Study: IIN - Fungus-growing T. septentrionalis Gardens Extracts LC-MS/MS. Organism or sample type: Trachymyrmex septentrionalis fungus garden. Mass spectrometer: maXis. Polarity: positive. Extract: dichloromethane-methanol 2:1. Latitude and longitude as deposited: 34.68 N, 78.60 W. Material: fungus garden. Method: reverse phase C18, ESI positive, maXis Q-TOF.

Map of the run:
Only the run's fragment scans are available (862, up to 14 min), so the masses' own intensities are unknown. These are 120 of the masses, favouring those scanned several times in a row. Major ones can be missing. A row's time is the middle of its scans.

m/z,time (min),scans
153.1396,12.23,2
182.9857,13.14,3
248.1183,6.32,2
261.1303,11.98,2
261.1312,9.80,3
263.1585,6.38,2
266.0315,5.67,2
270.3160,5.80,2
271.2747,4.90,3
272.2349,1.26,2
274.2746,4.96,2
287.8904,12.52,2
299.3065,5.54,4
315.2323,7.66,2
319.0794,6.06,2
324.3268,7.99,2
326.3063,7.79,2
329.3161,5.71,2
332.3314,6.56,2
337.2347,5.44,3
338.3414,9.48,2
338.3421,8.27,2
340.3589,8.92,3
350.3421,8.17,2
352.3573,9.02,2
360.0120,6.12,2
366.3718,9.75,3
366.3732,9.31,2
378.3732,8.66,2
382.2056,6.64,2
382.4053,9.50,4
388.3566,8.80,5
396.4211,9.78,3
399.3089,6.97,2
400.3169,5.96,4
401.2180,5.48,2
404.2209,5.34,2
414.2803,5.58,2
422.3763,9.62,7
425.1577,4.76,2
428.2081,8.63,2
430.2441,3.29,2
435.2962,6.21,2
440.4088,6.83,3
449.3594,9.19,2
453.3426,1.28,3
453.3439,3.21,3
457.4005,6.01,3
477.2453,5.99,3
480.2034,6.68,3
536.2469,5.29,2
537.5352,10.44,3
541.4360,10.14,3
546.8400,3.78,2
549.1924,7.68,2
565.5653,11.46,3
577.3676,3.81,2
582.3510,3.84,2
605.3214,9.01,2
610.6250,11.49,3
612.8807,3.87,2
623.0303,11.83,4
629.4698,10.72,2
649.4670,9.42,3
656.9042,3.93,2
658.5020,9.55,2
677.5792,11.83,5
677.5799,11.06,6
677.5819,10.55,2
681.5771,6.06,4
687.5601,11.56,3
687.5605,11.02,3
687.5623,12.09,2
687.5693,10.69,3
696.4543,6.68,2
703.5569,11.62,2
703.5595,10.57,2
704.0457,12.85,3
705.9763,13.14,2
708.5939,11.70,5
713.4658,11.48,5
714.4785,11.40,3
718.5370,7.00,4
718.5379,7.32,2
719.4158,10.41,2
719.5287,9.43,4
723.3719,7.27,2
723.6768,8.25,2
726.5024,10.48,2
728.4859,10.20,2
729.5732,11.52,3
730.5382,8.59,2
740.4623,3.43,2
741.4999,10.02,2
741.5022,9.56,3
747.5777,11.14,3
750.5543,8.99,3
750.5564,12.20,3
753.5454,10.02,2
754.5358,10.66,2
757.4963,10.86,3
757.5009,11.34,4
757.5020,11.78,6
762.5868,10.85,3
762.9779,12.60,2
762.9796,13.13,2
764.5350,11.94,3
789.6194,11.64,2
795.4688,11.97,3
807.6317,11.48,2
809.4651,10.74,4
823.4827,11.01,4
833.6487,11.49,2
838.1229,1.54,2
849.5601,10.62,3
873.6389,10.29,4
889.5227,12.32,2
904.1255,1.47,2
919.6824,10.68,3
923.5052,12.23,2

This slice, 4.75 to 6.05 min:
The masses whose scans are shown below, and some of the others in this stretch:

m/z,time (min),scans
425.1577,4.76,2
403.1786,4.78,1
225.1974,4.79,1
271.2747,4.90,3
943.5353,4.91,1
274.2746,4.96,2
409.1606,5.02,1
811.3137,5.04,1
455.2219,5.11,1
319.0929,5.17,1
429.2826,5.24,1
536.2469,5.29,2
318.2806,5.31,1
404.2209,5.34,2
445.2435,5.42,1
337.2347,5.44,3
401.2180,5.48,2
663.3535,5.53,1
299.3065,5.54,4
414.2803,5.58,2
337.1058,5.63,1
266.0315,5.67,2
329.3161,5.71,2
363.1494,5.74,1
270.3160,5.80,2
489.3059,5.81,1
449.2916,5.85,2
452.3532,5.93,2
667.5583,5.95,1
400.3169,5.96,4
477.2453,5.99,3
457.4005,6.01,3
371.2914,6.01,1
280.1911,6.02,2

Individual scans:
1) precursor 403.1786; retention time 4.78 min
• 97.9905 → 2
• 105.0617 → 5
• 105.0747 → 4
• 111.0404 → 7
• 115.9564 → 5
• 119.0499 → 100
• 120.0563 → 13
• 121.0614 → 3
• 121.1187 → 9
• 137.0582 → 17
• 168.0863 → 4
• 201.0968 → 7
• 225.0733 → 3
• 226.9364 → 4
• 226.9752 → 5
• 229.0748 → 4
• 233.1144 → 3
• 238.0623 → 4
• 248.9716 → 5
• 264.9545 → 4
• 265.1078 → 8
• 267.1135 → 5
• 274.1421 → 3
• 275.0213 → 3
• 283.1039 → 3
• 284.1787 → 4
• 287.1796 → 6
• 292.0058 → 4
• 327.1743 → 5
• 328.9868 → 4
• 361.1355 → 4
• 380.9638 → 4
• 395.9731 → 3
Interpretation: Ranked ion formulas (unconfirmed): C20H27N4O3S+ 0.09. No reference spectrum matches.

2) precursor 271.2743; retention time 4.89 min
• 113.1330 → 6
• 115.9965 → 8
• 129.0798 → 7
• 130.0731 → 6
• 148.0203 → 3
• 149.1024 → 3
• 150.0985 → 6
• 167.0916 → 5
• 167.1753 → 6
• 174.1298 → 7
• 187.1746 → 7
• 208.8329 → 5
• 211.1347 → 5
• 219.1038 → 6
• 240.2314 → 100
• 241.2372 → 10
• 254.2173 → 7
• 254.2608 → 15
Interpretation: [M+H]+ of C16H34N2O; a weak lead is N-[3-(methylamino)propyl]dodecanamide, CCCCCCCCCCCC(=O)NCCCNC or something close to it. This scan alone may not settle the call.
Peak formulas, by exact mass: 240.2314 C15H30NO+ (loss of CH5N); 113.1330 C8H17+

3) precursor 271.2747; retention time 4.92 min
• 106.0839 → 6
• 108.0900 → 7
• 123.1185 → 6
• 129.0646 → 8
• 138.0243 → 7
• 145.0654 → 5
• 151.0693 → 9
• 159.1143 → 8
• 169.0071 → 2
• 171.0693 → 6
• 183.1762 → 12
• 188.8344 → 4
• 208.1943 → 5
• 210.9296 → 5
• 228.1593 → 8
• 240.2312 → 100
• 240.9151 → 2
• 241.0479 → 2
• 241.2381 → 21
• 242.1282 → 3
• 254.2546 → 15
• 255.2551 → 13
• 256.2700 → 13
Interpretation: [M+H]+ of C16H34N2O; a weak lead is N-[3-(methylamino)propyl]dodecanamide, CCCCCCCCCCCC(=O)NCCCNC or something close to it. This scan alone may not settle the call.
Peak formulas, by exact mass: 240.2312 C15H30NO+ (loss of CH5N)

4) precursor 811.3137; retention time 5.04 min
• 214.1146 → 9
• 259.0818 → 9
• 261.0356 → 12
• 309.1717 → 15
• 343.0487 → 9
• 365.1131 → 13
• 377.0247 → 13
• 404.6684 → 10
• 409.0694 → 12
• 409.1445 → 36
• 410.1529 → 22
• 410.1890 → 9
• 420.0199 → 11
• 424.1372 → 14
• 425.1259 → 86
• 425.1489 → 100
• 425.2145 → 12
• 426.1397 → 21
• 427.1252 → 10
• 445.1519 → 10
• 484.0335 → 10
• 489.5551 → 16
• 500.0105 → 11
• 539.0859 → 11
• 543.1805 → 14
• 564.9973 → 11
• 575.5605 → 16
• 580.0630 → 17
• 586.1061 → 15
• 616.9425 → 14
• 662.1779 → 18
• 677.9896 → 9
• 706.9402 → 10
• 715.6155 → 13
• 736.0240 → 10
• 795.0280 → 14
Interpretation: Best ion formula, uncertain: C40H52NaO16+.
Peak formulas, by exact mass: 543.1805 C26H32NaO11+; 427.1252 C19H23O11+; 365.1131 C23H18NaO3+; 309.1717 C17H25O5+; 261.0356 C11H10NaO6+; 259.0818 C11H15O7+

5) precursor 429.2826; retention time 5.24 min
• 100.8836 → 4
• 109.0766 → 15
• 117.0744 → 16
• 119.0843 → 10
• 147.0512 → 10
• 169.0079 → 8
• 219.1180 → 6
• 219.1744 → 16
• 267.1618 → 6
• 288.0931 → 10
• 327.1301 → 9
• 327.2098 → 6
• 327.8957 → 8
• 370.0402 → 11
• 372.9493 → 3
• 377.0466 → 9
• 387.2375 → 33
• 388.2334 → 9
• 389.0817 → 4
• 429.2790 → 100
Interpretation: Neutral losses: C3H6 to 387.2375. Fragments with one fitting formula: 109.0766 C6H9N2+. No formula scored well. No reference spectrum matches.

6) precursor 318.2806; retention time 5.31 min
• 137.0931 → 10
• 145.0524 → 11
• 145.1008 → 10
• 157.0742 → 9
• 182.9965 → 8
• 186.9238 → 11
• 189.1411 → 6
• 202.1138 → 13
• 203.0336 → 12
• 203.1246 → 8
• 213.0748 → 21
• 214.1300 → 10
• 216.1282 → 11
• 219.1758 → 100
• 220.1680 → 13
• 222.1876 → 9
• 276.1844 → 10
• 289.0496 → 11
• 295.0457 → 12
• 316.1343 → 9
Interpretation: Best ion formula, uncertain: C21H36NO+. This scan alone may not settle the call.
Peak formulas, by exact mass: 220.1680 C14H22NO+ (loss of C7H14); 219.1758 C15H23O+ (loss of C6H13N); 145.1008 C11H13+

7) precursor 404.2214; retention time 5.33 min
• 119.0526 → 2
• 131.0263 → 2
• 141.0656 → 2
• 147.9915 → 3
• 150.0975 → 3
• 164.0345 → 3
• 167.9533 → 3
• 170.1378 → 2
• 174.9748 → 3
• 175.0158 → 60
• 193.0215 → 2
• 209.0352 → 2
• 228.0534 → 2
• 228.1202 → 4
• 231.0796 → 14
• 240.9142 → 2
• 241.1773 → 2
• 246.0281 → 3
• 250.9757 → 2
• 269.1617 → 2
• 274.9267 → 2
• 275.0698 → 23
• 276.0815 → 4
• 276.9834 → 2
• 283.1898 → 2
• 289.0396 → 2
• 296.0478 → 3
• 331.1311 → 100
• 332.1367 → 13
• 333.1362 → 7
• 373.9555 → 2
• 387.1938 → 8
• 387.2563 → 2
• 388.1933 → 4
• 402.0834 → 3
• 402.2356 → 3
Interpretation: Likely metal adduct ion.

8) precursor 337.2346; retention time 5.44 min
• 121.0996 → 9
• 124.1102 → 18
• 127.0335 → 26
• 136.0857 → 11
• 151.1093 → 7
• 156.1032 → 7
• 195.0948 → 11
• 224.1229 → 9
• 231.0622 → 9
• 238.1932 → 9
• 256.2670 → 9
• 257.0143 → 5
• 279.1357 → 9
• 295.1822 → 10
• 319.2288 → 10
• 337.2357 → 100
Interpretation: Best ion formula, uncertain: C20H33O4+. This scan alone may not settle the call.

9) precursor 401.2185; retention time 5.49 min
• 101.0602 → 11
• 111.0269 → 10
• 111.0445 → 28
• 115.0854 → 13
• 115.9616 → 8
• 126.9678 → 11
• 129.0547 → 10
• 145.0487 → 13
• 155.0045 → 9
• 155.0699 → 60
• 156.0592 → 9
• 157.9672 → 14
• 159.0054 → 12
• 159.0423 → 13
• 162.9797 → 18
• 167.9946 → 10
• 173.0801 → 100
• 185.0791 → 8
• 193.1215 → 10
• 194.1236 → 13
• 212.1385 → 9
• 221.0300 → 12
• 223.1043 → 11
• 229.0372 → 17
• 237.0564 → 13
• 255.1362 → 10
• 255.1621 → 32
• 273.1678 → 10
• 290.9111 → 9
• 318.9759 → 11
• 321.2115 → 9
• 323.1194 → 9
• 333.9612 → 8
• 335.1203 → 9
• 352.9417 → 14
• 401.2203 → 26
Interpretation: Neutral losses: C6H10O4 to 255.1621. Fragments with one fitting formula: 115.0854 C5H11N2O+. No formula scored well. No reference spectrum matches.

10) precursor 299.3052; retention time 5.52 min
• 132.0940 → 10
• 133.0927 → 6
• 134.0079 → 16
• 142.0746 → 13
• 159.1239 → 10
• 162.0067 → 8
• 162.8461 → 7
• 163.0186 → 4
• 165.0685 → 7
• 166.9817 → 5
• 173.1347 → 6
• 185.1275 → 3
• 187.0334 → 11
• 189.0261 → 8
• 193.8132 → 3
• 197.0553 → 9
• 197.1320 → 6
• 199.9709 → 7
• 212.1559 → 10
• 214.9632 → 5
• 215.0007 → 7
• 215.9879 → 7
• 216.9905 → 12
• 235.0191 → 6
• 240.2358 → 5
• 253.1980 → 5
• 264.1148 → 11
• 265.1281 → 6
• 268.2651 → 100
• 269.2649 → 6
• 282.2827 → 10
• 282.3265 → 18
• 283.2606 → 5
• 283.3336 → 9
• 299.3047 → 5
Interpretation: Likely formula C18H38N2O ([M+H]+, ion C18H39N2O+).

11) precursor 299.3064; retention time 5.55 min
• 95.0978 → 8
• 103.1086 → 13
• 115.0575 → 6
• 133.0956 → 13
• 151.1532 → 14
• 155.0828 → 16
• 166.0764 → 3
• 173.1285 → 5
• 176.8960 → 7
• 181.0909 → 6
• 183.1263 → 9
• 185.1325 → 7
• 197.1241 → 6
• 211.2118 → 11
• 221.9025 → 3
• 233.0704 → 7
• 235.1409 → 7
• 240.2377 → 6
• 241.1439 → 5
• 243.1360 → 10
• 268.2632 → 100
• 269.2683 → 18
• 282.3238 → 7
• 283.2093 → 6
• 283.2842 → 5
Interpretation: Likely formula C18H38N2O ([M+H]+, ion C18H39N2O+).
Peak formulas, by exact mass: 268.2632 C17H34NO+ (loss of CH5N)

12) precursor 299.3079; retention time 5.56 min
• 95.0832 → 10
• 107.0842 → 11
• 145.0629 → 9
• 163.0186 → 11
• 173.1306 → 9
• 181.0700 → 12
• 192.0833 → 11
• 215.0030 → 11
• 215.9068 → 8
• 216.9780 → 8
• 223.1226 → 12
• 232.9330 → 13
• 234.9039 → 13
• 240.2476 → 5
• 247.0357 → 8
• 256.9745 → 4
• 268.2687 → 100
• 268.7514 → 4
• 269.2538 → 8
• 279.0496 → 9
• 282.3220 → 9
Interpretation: Best ion formula, uncertain: C18H39N2O+. This scan alone may not settle the call. Some main peaks are unassigned, so the spectrum may be mixed.

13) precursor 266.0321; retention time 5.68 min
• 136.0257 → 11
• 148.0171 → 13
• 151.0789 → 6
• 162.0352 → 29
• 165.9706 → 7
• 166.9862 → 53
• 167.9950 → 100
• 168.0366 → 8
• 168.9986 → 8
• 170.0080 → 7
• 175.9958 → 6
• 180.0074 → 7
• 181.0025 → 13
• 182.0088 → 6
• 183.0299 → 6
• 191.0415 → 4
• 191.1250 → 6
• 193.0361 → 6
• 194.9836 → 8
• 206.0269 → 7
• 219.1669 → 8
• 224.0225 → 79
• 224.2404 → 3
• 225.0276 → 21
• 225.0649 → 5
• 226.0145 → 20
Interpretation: Best ion formula, uncertain: C12H12NO2S2+. The call may need more than this one scan.

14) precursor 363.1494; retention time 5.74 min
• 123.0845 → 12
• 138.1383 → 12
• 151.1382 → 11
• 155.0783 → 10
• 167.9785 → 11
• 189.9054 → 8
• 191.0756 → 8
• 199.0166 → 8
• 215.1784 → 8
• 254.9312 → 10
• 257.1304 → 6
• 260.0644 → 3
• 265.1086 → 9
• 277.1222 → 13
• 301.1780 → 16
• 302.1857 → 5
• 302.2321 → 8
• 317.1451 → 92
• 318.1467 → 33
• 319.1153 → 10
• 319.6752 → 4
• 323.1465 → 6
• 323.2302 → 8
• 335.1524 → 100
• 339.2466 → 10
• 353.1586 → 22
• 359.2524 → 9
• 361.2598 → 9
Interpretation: Best ion formula, uncertain: C22H20FN2O2+.
Peak formulas, by exact mass: 335.1524 C21H20FN2O+ (loss of CO); 323.1465 C21H20FO2+ (loss of CN2); 319.1153 C21H16FO2+ (loss of CH4N2); 317.1451 C21H18FN2+ (loss of CH2O2); 277.1222 C19H17O2+ (loss of C3H3FN2)

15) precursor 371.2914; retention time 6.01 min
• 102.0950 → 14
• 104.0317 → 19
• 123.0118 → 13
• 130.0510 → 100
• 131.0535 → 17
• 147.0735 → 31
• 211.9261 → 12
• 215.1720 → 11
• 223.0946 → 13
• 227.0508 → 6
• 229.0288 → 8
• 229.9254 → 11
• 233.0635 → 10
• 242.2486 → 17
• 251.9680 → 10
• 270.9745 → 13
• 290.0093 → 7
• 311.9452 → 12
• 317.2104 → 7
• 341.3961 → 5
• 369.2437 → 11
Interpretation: Best ion formula, uncertain: C20H39N2O4+. Some main peaks are unassigned, so the spectrum may be mixed.

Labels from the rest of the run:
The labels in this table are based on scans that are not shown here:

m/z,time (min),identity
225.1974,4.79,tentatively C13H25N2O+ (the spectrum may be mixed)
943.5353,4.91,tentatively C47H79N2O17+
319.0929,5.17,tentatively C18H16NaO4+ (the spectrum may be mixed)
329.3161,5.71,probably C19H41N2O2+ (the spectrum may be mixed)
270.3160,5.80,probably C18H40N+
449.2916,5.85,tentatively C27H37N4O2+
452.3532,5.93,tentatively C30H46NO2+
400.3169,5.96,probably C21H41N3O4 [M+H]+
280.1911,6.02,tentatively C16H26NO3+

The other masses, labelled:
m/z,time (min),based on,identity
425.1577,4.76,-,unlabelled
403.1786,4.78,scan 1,unlabelled
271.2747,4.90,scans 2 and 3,"tentatively N-[3-(methylamino)propyl]dodecanamide or an isomer, C16H34N2O [M+H]+, usually a lab contaminant"
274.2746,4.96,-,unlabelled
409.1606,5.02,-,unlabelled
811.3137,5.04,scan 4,tentatively C40H52NaO16+
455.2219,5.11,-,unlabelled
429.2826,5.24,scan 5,unlabelled
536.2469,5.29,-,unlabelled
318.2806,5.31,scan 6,tentatively C21H36NO+
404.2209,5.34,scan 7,probably a metal adduct ion
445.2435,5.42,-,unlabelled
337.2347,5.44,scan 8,tentatively C20H33O4+
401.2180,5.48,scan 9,unlabelled
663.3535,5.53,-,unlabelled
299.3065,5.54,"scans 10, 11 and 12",probably C18H38N2O [M+H]+
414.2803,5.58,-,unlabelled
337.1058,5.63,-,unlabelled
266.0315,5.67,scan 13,tentatively C12H12NO2S2+
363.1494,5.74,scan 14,tentatively C22H20FN2O2+
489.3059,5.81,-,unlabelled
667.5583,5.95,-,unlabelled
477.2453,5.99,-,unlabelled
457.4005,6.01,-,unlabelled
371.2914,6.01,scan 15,tentatively C20H39N2O4+ (the spectrum may be mixed)